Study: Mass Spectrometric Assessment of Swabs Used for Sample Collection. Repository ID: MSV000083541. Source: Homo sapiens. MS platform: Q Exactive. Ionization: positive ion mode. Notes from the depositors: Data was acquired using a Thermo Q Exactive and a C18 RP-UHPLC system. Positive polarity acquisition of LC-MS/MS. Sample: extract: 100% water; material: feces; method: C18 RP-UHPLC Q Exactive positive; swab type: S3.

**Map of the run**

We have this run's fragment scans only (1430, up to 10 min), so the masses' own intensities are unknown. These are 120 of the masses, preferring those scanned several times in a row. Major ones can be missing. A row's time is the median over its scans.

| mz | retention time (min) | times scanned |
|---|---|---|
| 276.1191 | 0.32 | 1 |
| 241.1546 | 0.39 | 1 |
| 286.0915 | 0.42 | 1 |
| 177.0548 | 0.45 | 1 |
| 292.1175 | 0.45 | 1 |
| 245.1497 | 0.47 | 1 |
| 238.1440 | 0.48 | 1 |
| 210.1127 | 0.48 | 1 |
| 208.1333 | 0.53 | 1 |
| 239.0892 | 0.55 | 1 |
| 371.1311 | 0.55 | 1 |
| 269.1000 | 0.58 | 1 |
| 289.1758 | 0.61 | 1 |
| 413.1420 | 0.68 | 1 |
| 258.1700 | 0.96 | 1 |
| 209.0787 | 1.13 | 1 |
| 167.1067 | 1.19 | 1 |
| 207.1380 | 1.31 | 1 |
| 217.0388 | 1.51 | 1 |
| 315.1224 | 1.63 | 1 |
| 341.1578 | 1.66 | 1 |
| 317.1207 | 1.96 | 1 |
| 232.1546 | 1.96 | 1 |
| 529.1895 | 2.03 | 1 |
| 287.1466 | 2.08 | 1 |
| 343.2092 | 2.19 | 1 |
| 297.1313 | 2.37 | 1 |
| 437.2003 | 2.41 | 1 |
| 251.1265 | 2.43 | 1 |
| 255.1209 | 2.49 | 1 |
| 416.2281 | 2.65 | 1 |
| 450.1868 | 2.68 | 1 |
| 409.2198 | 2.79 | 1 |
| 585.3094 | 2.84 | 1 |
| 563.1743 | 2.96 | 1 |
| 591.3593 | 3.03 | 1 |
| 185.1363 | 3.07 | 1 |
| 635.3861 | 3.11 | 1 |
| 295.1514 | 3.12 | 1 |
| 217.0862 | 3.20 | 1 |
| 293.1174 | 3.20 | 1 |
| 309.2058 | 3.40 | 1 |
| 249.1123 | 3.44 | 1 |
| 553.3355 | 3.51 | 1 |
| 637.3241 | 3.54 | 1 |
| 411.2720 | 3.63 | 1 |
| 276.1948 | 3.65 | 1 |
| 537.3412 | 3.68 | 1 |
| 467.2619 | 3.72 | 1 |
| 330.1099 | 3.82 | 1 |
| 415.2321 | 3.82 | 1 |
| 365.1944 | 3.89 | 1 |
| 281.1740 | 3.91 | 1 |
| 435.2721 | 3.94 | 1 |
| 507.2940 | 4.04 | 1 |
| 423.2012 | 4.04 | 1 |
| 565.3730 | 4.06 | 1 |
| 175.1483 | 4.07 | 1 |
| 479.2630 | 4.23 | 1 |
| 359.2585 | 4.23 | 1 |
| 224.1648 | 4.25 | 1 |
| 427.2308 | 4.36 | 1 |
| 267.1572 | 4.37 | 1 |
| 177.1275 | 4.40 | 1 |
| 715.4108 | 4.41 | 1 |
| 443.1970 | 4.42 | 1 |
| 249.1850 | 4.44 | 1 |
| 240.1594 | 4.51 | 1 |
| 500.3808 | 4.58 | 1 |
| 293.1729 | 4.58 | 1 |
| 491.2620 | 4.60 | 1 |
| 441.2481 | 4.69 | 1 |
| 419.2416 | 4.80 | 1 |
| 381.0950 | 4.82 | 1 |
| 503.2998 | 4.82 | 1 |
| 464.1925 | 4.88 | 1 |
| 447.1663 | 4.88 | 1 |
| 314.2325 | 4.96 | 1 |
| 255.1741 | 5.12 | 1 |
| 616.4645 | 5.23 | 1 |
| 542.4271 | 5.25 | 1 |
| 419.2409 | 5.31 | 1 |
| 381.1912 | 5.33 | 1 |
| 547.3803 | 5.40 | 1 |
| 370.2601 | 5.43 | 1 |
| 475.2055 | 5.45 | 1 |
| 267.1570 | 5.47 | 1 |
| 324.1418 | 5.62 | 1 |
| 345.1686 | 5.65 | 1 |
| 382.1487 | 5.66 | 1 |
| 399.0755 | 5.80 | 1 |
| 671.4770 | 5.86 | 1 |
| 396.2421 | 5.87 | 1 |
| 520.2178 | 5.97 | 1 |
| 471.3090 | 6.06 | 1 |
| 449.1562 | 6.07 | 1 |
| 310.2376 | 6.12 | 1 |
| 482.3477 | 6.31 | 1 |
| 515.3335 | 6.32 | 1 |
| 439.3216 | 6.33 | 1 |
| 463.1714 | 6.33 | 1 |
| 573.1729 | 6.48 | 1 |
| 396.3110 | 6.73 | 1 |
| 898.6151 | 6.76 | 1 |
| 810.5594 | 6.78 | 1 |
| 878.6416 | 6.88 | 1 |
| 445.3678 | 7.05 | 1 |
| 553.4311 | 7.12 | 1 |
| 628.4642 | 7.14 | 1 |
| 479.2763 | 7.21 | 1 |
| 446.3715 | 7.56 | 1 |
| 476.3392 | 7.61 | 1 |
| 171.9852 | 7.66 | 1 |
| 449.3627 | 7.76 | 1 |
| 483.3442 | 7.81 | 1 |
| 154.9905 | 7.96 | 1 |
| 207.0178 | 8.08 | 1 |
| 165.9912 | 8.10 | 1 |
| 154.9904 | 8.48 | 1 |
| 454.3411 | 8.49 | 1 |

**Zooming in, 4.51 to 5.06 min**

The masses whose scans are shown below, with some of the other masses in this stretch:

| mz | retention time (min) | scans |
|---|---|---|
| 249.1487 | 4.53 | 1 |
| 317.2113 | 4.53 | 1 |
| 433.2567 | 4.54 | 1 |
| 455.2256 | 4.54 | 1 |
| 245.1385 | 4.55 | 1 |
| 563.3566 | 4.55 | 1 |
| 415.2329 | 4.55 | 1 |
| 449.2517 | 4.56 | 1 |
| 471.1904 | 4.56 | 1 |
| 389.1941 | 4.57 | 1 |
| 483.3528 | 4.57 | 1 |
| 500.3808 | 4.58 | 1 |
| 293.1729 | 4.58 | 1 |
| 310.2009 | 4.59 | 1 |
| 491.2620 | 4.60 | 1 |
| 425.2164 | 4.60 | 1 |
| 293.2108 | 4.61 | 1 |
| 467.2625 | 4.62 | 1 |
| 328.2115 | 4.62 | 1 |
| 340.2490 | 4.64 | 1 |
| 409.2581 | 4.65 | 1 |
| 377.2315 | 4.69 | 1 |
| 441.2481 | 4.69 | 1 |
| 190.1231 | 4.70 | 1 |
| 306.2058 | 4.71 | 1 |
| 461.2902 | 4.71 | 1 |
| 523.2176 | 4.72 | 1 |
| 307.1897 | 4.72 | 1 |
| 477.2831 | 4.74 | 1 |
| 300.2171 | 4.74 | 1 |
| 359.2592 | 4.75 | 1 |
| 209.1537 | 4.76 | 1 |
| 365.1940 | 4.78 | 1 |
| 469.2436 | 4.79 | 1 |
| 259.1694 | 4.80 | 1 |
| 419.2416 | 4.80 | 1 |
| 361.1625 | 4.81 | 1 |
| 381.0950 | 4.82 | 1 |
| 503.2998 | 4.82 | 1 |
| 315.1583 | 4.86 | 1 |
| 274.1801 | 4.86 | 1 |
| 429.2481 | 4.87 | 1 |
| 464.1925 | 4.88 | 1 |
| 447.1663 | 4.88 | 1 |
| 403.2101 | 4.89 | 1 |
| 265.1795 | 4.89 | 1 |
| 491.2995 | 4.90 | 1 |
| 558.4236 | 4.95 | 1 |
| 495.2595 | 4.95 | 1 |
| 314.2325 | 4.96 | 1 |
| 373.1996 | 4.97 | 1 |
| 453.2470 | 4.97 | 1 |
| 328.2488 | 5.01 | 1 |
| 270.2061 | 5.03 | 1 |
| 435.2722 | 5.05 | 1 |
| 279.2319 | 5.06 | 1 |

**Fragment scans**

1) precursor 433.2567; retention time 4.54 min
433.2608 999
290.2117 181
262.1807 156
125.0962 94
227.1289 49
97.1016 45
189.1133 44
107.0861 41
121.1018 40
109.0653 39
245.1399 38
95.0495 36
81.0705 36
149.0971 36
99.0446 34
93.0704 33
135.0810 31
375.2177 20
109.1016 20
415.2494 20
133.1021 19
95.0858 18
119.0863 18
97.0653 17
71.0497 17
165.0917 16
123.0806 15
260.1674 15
By mass alone: 165.0917 C10H13O2+, 135.0810 C9H11O+, 133.1021 C10H13+, 125.0962 C8H13O+, 123.0806 C8H11O+, 121.1018 C9H13+, 119.0863 C9H11+, 109.1016 C8H13+, 109.0653 C7H9O+, 107.0861 C8H11+, 99.0446 C5H7O2+, 97.1016 C7H13+, 97.0653 C6H9O+, 95.0858 C7H11+, 95.0495 C6H7O+, 93.0704 C7H9+, 81.0705 C6H9+, 71.0497 C4H7O+. No confident formula. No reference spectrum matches.

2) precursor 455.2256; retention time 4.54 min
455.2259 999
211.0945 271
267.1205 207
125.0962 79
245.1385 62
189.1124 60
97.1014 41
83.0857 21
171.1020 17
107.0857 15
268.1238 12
Ion formula probably C21H36NaO9+.
Assigned peaks: 83.0857 C6H11+ | 97.1014 C7H13+ | 107.0857 C8H11+ | 125.0962 C8H13O+ | 171.1020 C9H15O3+ | 189.1124 C9H17O4+ | 211.0945 C9H16NaO4+ | 245.1385 C12H21O5+ | 267.1205 C12H20NaO5+ | 455.2259 C21H36NaO9+ precursor

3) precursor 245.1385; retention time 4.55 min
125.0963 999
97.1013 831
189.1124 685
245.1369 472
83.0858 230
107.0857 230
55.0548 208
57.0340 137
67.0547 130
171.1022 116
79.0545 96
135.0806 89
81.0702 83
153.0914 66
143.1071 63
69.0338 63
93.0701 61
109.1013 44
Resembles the [M+H]+ spectrum of Diethyl 2-methyl-3-oxosuccinate (CCOC(=O)C(=O)C(C)C(=O)OCC, m/z 203.0914); the precursor differs by +C3H6. 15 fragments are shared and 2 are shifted. Likely C12H20O5, observed as [M+H]+. Treat the relationship as a lead only.
Assigned peaks: 55.0548 C4H7+ | 57.0340 C3H5O+ | 67.0547 C5H7+ | 69.0338 C4H5O+ | 79.0545 C6H7+ | 81.0702 C6H9+ | 83.0858 C6H11+ | 93.0701 C7H9+ | 97.1013 C7H13+ | 107.0857 C8H11+ | 109.1013 C8H13+ | 125.0963 C8H13O+ | 135.0806 C9H11O+ | 153.0914 C9H13O2+ loss of C3H8O3 | 171.1022 C9H15O3+ loss of C3H6O2 | 189.1124 C9H17O4+ loss of C3H4O | 245.1369 C12H21O5+ precursor

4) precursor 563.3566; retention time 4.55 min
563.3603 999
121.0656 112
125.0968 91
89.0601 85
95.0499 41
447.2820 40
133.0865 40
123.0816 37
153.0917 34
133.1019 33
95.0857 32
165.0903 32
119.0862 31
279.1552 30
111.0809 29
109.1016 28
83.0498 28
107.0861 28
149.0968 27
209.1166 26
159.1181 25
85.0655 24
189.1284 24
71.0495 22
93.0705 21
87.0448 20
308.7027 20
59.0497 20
By mass alone: 153.0917 C9H13O2+, 149.0968 C10H13O+, 133.1019 C10H13+, 133.0865 C6H13O3+, 125.0968 C8H13O+, 121.0656 C8H9O+, 119.0862 C9H11+, 111.0809 C7H11O+, 109.1016 C8H13+, 107.0861 C8H11+, 95.0857 C7H11+, 95.0499 C6H7O+, 93.0705 C7H9+, 89.0601 C4H9O2+, 87.0448 C4H7O2+, 85.0655 C5H9O+, 83.0498 C5H7O+, 71.0495 C4H7O+, 59.0497 C3H7O+. Commonly read as 133.0865 (polyethylene glycol unit), 89.0601 (polyethylene glycol unit), though other structures fit. No confident formula. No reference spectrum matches.

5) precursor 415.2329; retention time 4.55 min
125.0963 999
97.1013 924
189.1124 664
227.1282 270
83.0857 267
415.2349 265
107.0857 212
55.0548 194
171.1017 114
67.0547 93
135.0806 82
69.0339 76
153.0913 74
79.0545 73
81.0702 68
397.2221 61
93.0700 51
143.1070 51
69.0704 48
Composition C21H35O8+; not identified further.
Assigned peaks: 55.0548 C4H7+ | 67.0547 C5H7+ | 69.0339 C4H5O+ | 69.0704 C5H9+ | 79.0545 C6H7+ | 81.0702 C6H9+ | 83.0857 C6H11+ | 93.0700 C7H9+ | 97.1013 C7H13+ | 107.0857 C8H11+ | 125.0963 C8H13O+ | 135.0806 C9H11O+ | 143.1070 C8H15O2+ | 153.0913 C9H13O2+ | 171.1017 C9H15O3+ | 189.1124 C9H17O4+ | 227.1282 C12H19O4+ | 397.2221 C21H33O7+ loss of H2O | 415.2349 C21H35O8+ precursor

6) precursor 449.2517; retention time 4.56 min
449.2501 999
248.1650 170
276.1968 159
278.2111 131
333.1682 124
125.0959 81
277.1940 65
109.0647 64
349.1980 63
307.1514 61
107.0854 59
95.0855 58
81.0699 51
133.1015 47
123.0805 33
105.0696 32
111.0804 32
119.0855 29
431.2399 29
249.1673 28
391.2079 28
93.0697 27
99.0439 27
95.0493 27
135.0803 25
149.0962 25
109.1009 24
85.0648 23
Ion C23H38NaO7+, likely [M+Na]+ of C23H38O7; structure open. A better scan would help confirm this.
Assigned peaks: 81.0699 C6H9+ | 85.0648 C5H9O+ | 93.0697 C7H9+ | 95.0493 C6H7O+ | 95.0855 C7H11+ | 99.0439 C5H7O2+ | 105.0696 C8H9+ | 107.0854 C8H11+ | 109.0647 C7H9O+ | 109.1009 C8H13+ | 111.0804 C7H11O+ | 119.0855 C9H11+ | 123.0805 C8H11O+ | 125.0959 C8H13O+ | 133.1015 C10H13+ | 135.0803 C9H11O+ | 149.0962 C10H13O+ | 307.1514 C15H24NaO5+ | 333.1682 C17H26NaO5+ | 349.1980 C18H30NaO5+ | 431.2399 C23H36NaO6+ loss of H2O | 449.2501 C23H38NaO7+ precursor

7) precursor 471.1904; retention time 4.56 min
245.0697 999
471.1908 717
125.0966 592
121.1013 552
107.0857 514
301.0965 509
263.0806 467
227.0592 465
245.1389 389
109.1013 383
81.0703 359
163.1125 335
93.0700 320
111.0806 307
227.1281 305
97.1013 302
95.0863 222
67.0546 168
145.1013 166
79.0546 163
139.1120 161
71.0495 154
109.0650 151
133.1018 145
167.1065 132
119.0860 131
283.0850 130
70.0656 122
By mass alone: 163.1125 C11H15O+, 145.1013 C11H13+, 139.1120 C9H15O+, 133.1018 C10H13+, 125.0966 C8H13O+, 121.1013 C9H13+, 119.0860 C9H11+, 111.0806 C7H11O+, 109.1013 C8H13+, 109.0650 C7H9O+, 107.0857 C8H11+, 97.1013 C7H13+, 95.0863 C7H11+, 93.0700 C7H9+, 81.0703 C6H9+, 79.0546 C6H7+, 71.0495 C4H7O+, 70.0656 C4H8N+, 67.0546 C5H7+. Candidate ion formulas, none certain: C20H31N4O7S+ 0.11. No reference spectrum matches.

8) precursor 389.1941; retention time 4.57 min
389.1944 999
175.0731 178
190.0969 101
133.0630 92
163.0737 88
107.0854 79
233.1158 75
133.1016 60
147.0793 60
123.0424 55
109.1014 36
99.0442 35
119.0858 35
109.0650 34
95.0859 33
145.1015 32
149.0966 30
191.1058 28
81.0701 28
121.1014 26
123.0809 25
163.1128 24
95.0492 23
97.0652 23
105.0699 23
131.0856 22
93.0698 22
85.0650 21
Ion formula probably C20H30NaO6+.
Assigned peaks: 81.0701 C6H9+ | 85.0650 C5H9O+ | 93.0698 C7H9+ | 95.0492 C6H7O+ | 95.0859 C7H11+ | 97.0652 C6H9O+ | 99.0442 C5H7O2+ | 105.0699 C8H9+ | 107.0854 C8H11+ | 109.0650 C7H9O+ | 109.1014 C8H13+ | 119.0858 C9H11+ | 121.1014 C9H13+ | 123.0424 C5H8NaO2+ | 123.0809 C8H11O+ | 131.0856 C10H11+ | 133.0630 C7H10NaO+ | 133.1016 C10H13+ | 145.1015 C11H13+ | 149.0966 C10H13O+ | 163.0737 C8H12NaO2+ | 163.1128 C11H15O+ | 175.0731 C9H12NaO2+ | 233.1158 C12H18NaO3+ | 389.1944 C20H30NaO6+ precursor

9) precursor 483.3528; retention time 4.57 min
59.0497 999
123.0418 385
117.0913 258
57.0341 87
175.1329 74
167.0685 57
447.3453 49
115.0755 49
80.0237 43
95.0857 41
Likely PPG (8), CC(O)COC(C)COC(C)COC(C)COC(C)COC(C)COC(C)COC(C)CO (C24H50O9, [M+H]+).
Assigned peaks: 57.0341 C3H5O+ | 59.0497 C3H7O+ | 95.0857 C7H11+ | 115.0755 C6H11O2+ | 117.0913 C6H13O2+ | 175.1329 C9H19O3+
Ranked candidates for C24H50O9 [M+H]+: PPG (8), CC(O)COC(C)COC(C)COC(C)COC(C)COC(C)COC(C)COC(C)CO: 0.83 | none of these: 0.17

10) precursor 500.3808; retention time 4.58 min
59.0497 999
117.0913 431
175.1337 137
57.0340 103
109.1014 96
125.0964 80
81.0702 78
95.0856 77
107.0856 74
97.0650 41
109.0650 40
Elutes with scan 9, and the two masses fit one molecule, C24H50O9, as [M+H]+ there and [M+NH4]+ here. [M+NH4]+ of C24H50O9; best candidate, uncertain: PPG (8), CC(O)COC(C)COC(C)COC(C)COC(C)COC(C)COC(C)COC(C)CO.
Assigned peaks: 57.0340 C3H5O+ | 59.0497 C3H7O+ | 81.0702 C6H9+ | 95.0856 C7H11+ | 97.0650 C6H9O+ | 107.0856 C8H11+ | 109.0650 C7H9O+ | 109.1014 C8H13+ | 117.0913 C6H13O2+ | 125.0964 C8H13O+ | 175.1337 C9H19O3+
Ranked candidates for C24H50O9 [M+NH4]+: PPG (8), CC(O)COC(C)COC(C)COC(C)COC(C)COC(C)COC(C)COC(C)CO: 0.57 | CC(O)COC(C)COC(C)COC(C)COCC(C)OCC(C)OCC(C)OCC(C)O: 0.08 | none of these: 0.35

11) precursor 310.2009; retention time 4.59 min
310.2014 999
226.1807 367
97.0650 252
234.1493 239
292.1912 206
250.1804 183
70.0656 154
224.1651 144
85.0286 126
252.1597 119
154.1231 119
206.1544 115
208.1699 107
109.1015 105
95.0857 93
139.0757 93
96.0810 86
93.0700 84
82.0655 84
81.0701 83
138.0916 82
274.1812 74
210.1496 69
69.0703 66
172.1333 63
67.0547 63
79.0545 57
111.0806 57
Ion formula probably C17H28NO4+. Another ion of the same compound would help confirm this.
Assigned peaks: 67.0547 C5H7+ | 69.0703 C5H9+ | 79.0545 C6H7+ | 81.0701 C6H9+ | 85.0286 C4H5O2+ | 93.0700 C7H9+ | 95.0857 C7H11+ | 97.0650 C6H9O+ | 109.1015 C8H13+ | 111.0806 C7H11O+ | 139.0757 C8H11O2+ | 154.1231 C9H16NO+ | 172.1333 C9H18NO2+ | 206.1544 C13H20NO+ | 208.1699 C13H22NO+ | 210.1496 C12H20NO2+ | 224.1651 C13H22NO2+ loss of C4H6O2 | 226.1807 C13H24NO2+ loss of C4H4O2 | 234.1493 C14H20NO2+ loss of C3H8O2 | 250.1804 C15H24NO2+ loss of C2H4O2 | 252.1597 C14H22NO3+ loss of C3H6O | 274.1812 C17H24NO2+ loss of 2 H2O | 292.1912 C17H26NO3+ loss of H2O | 310.2014 C17H28NO4+ precursor

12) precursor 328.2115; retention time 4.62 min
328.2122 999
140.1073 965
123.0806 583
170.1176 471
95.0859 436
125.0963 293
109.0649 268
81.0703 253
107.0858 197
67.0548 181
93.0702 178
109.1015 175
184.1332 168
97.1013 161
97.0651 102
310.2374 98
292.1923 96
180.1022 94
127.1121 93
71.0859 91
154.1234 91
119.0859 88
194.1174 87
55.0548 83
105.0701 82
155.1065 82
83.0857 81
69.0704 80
Composition C17H30NO5+; not identified further.
Assigned peaks: 55.0548 C4H7+ | 67.0548 C5H7+ | 69.0704 C5H9+ | 71.0859 C5H11+ | 81.0703 C6H9+ | 83.0857 C6H11+ | 93.0702 C7H9+ | 95.0859 C7H11+ | 97.0651 C6H9O+ | 97.1013 C7H13+ | 105.0701 C8H9+ | 107.0858 C8H11+ | 109.0649 C7H9O+ | 109.1015 C8H13+ | 119.0859 C9H11+ | 123.0806 C8H11O+ | 125.0963 C8H13O+ | 127.1121 C8H15O+ | 140.1073 C8H14NO+ | 154.1234 C9H16NO+ | 155.1065 C9H15O2+ | 170.1176 C9H16NO2+ | 180.1022 C10H14NO2+ | 184.1332 C10H18NO2+ | 194.1174 C11H16NO2+ | 292.1923 C17H26NO3+ loss of 2 H2O | 328.2122 C17H30NO5+ precursor

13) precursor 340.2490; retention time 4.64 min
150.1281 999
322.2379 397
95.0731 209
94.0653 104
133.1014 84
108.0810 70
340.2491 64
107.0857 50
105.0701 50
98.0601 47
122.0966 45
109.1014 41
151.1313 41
Ion C19H34NO4+, likely [M+H]+ of C19H33NO4; structure open.
Assigned peaks: 94.0653 C6H8N+ | 98.0601 C5H8NO+ | 105.0701 C8H9+ | 107.0857 C8H11+ | 108.0810 C7H10N+ | 109.1014 C8H13+ | 122.0966 C8H12N+ | 133.1014 C10H13+ | 150.1281 C10H16N+ | 322.2379 C19H32NO3+ loss of H2O | 340.2491 C19H34NO4+ precursor

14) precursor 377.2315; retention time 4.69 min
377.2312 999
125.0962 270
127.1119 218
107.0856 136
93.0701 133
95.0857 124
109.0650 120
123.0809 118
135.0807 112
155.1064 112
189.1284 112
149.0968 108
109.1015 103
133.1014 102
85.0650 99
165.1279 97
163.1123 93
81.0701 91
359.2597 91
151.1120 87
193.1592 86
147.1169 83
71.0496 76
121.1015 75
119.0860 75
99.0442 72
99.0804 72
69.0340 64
Ion formula probably C22H33O5+.
Assigned peaks: 69.0340 C4H5O+ | 71.0496 C4H7O+ | 81.0701 C6H9+ | 85.0650 C5H9O+ | 93.0701 C7H9+ | 95.0857 C7H11+ | 99.0442 C5H7O2+ | 99.0804 C6H11O+ | 107.0856 C8H11+ | 109.0650 C7H9O+ | 109.1015 C8H13+ | 119.0860 C9H11+ | 121.1015 C9H13+ | 123.0809 C8H11O+ | 125.0962 C8H13O+ | 127.1119 C8H15O+ | 133.1014 C10H13+ | 135.0807 C9H11O+ | 147.1169 C11H15+ | 149.0968 C10H13O+ | 151.1120 C10H15O+ | 155.1064 C9H15O2+ | 163.1123 C11H15O+ | 165.1279 C11H17O+ | 189.1284 C13H17O+ | 193.1592 C13H21O+ | 377.2312 C22H33O5+ precursor

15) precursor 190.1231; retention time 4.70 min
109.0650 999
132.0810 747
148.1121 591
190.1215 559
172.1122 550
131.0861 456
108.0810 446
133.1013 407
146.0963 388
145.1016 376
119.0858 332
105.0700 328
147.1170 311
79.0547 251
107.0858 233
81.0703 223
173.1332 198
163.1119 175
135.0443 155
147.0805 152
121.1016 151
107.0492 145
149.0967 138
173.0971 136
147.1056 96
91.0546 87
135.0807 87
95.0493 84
Ion formula probably C12H16NO+. The call may need more than this one scan.
Assigned peaks: 79.0547 C6H7+ | 81.0703 C6H9+ | 91.0546 C7H7+ loss of C5H9NO | 95.0493 C6H7O+ loss of C6H9N | 105.0700 C8H9+ loss of C4H7NO | 107.0492 C7H7O+ loss of C5H9N | 107.0858 C8H11+ loss of C4H5NO | 108.0810 C7H10N+ loss of C5H6O | 109.0650 C7H9O+ loss of C5H7N | 119.0858 C9H11+ loss of C3H5NO | 121.1016 C9H13+ loss of C3H3NO | 131.0861 C10H11+ loss of C2H5NO | 132.0810 C9H10N+ loss of C3H6O | 133.1013 C10H13+ loss of C2H3NO | 135.0807 C9H11O+ loss of C3H5N | 145.1016 C11H13+ loss of CH3NO | 146.0963 C10H12N+ loss of C2H4O | 147.0805 C10H11O+ loss of C2H5N | 147.1170 C11H15+ loss of HNCO | 148.1121 C10H14N+ loss of C2H2O | 149.0967 C10H13O+ loss of C2H3N | 163.1119 C11H15O+ loss of HCN | 172.1122 C12H14N+ loss of H2O | 173.0971 C12H13O+ loss of NH3 | 190.1215 C12H16NO+ precursor

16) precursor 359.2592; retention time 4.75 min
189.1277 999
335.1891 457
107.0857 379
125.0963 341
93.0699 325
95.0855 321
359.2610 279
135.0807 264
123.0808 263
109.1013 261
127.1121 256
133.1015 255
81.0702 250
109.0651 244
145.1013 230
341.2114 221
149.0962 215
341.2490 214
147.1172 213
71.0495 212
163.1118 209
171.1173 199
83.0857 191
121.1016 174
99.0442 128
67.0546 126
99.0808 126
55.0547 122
Ion formula probably C23H35O3+.
Assigned peaks: 55.0547 C4H7+ | 67.0546 C5H7+ | 71.0495 C4H7O+ | 81.0702 C6H9+ | 83.0857 C6H11+ | 93.0699 C7H9+ | 95.0855 C7H11+ | 99.0442 C5H7O2+ | 99.0808 C6H11O+ | 107.0857 C8H11+ | 109.0651 C7H9O+ | 109.1013 C8H13+ | 121.1016 C9H13+ | 123.0808 C8H11O+ | 125.0963 C8H13O+ | 127.1121 C8H15O+ | 133.1015 C10H13+ | 135.0807 C9H11O+ | 145.1013 C11H13+ | 147.1172 C11H15+ | 149.0962 C10H13O+ | 163.1118 C11H15O+ | 171.1173 C13H15+ | 189.1277 C13H17O+ | 341.2490 C23H33O2+ loss of H2O | 359.2610 C23H35O3+ precursor

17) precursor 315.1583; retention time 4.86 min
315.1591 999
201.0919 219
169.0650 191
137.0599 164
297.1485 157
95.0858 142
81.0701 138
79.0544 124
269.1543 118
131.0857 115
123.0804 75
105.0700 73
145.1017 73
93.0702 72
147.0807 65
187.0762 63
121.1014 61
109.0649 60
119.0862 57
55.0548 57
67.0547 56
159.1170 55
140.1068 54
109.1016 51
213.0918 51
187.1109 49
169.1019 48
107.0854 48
Composition C19H23O4+; not identified further.
Assigned peaks: 55.0548 C4H7+ | 67.0547 C5H7+ | 79.0544 C6H7+ | 81.0701 C6H9+ | 93.0702 C7H9+ | 95.0858 C7H11+ | 105.0700 C8H9+ | 107.0854 C8H11+ | 109.0649 C7H9O+ | 109.1016 C8H13+ | 119.0862 C9H11+ | 121.1014 C9H13+ | 123.0804 C8H11O+ | 131.0857 C10H11+ | 137.0599 C8H9O2+ | 145.1017 C11H13+ | 147.0807 C10H11O+ | 159.1170 C12H15+ | 169.0650 C12H9O+ | 169.1019 C13H13+ | 187.0762 C12H11O2+ | 201.0919 C13H13O2+ | 213.0918 C14H13O2+ | 269.1543 C18H21O2+ loss of CH2O2 | 297.1485 C19H21O3+ loss of H2O | 315.1591 C19H23O4+ precursor

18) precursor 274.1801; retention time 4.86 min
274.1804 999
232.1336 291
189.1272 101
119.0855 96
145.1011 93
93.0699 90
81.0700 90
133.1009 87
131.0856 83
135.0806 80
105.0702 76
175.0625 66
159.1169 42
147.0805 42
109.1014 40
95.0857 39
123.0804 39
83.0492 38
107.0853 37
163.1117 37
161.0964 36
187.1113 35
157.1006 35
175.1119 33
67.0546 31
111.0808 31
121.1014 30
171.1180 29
Composition C17H24NO2+; not identified further.
Assigned peaks: 67.0546 C5H7+ | 81.0700 C6H9+ | 83.0492 C5H7O+ | 93.0699 C7H9+ | 95.0857 C7H11+ | 105.0702 C8H9+ | 107.0853 C8H11+ | 109.1014 C8H13+ | 111.0808 C7H11O+ | 119.0855 C9H11+ | 121.1014 C9H13+ | 123.0804 C8H11O+ | 131.0856 C10H11+ | 133.1009 C10H13+ | 135.0806 C9H11O+ | 145.1011 C11H13+ | 147.0805 C10H11O+ | 157.1006 C12H13+ | 159.1169 C12H15+ | 161.0964 C11H13O+ | 163.1117 C11H15O+ | 171.1180 C13H15+ | 175.0625 C10H9NO2+• | 175.1119 C12H15O+ loss of C5H9NO | 187.1113 C13H15O+ loss of C4H9NO | 189.1272 C13H17O+ loss of C4H7NO | 232.1336 C14H18NO2+ loss of C3H6 | 274.1804 C17H24NO2+ precursor

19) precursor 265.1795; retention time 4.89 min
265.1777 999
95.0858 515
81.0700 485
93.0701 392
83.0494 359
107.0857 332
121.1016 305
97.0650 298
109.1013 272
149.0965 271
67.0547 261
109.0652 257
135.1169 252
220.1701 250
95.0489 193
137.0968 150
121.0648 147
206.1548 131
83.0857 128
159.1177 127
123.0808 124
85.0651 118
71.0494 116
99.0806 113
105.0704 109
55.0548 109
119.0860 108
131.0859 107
Level 3: related to FA 18:3;O, with -C2H6 (-30.0470 Da). (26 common, 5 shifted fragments) Likely C16H24O3, observed as [M+H]+. The scaffold is a hypothesis.
Assigned peaks: 55.0548 C4H7+ | 67.0547 C5H7+ | 71.0494 C4H7O+ | 81.0700 C6H9+ | 83.0494 C5H7O+ | 83.0857 C6H11+ | 93.0701 C7H9+ | 95.0489 C6H7O+ | 95.0858 C7H11+ | 97.0650 C6H9O+ | 99.0806 C6H11O+ | 105.0704 C8H9+ | 107.0857 C8H11+ | 109.1013 C8H13+ | 119.0860 C9H11+ | 121.0648 C8H9O+ | 121.1016 C9H13+ | 123.0808 C8H11O+ | 131.0859 C10H11+ | 135.1169 C10H15+ | 137.0968 C9H13O+ | 149.0965 C10H13O+ | 159.1177 C12H15+ | 265.1777 C16H25O3+ precursor

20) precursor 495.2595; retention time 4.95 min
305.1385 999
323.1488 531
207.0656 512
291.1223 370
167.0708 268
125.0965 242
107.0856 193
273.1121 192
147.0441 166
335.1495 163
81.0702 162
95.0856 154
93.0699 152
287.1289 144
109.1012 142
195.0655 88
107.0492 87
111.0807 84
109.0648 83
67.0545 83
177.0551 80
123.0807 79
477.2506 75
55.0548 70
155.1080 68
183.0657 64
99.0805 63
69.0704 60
Ion formula probably C26H39O9+.
Assigned peaks: 55.0548 C4H7+ | 67.0545 C5H7+ | 69.0704 C5H9+ | 81.0702 C6H9+ | 93.0699 C7H9+ | 95.0856 C7H11+ | 99.0805 C6H11O+ | 107.0492 C7H7O+ | 107.0856 C8H11+ | 109.0648 C7H9O+ | 109.1012 C8H13+ | 111.0807 C7H11O+ | 123.0807 C8H11O+ | 125.0965 C8H13O+ | 147.0441 C9H7O2+ | 167.0708 C9H11O3+ | 177.0551 C10H9O3+ | 183.0657 C9H11O4+ | 195.0655 C10H11O4+ | 207.0656 C11H11O4+ | 273.1121 C16H17O4+ | 287.1289 C17H19O4+ | 291.1223 C16H19O5+ | 305.1385 C17H21O5+ | 323.1488 C17H23O6+ | 335.1495 C18H23O6+ | 477.2506 C26H37O8+ loss of H2O

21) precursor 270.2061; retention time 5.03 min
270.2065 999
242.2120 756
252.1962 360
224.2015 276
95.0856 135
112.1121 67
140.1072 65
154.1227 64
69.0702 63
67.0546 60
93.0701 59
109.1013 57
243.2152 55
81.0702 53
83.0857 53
Composition C15H28NO3+; not identified further.
Assigned peaks: 67.0546 C5H7+ | 69.0702 C5H9+ | 81.0702 C6H9+ | 83.0857 C6H11+ | 93.0701 C7H9+ | 95.0856 C7H11+ | 109.1013 C8H13+ | 112.1121 C7H14N+ | 140.1072 C8H14NO+ | 154.1227 C9H16NO+ | 224.2015 C14H26NO+ loss of CH2O2 | 242.2120 C14H28NO2+ loss of CO | 252.1962 C15H26NO2+ loss of H2O | 270.2065 C15H28NO3+ precursor

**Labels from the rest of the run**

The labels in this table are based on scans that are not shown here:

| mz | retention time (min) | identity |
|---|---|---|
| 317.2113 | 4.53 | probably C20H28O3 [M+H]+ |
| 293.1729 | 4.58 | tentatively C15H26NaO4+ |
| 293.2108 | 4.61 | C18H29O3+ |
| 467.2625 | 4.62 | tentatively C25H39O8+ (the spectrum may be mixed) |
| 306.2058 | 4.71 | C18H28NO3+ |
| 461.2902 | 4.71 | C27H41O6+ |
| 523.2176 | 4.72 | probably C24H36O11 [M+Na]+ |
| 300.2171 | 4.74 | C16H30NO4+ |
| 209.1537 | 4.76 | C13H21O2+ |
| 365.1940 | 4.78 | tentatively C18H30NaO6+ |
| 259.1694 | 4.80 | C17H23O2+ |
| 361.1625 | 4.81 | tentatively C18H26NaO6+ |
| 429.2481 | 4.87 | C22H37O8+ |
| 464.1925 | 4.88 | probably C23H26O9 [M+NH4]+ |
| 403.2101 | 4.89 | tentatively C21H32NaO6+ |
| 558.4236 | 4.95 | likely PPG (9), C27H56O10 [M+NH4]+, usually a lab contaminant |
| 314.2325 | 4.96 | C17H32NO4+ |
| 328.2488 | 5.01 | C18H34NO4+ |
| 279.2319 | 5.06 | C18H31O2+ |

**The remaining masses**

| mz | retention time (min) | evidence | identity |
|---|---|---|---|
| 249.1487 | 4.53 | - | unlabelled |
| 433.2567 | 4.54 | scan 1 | unlabelled |
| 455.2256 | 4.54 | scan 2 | tentatively C21H36NaO9+ |
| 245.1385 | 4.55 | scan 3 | probably C12H20O5 [M+H]+ |
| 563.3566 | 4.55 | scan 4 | unlabelled |
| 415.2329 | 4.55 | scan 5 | C21H35O8+ |
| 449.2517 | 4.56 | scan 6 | probably C23H38O7 [M+Na]+ |
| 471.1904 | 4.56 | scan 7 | unlabelled |
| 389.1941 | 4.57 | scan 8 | tentatively C20H30NaO6+ |
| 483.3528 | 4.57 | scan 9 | likely PPG (8), C24H50O9 [M+H]+, usually a lab contaminant |
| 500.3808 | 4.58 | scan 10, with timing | probably [M+NH4]+ of the molecule that gives 483.3528 (likely PPG (8)), usually a lab contaminant |
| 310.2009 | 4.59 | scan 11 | tentatively C17H28NO4+ |
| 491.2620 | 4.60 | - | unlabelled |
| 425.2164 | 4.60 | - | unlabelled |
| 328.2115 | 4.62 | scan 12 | C17H30NO5+ |
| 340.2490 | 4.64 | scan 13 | probably C19H33NO4 [M+H]+ |
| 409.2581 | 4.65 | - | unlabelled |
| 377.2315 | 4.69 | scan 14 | tentatively C22H33O5+ |
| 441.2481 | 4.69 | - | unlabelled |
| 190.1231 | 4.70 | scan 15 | tentatively C12H16NO+ |
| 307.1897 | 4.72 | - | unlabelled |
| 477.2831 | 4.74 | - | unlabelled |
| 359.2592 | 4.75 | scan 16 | tentatively C23H35O3+ |
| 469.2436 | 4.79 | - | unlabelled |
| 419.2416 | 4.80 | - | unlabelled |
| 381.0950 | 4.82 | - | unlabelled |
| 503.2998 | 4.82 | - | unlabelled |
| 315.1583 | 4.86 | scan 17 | C19H23O4+ |
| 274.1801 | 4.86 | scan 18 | C17H24NO2+ |
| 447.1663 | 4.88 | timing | probably [M+H]+ of the molecule that gives 464.1925 (C23H26O9) |
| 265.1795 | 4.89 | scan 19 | probably C16H24O3 [M+H]+ |
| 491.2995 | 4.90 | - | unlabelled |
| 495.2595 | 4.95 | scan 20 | tentatively C26H39O9+ |
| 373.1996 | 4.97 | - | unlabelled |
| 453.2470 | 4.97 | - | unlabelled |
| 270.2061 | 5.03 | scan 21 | C15H28NO3+ |
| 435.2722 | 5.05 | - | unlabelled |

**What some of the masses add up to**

- At 4.57 min, 2 masses probably come from one molecule, likely PPG (8) (C24H50O9), usually a lab contaminant: 483.3528 [M+H]+ and 500.3808 [M+NH4]+.
- At 4.88 min, 2 masses probably come from one molecule, C23H26O9: 464.1925 [M+NH4]+ and 447.1663 [M+H]+.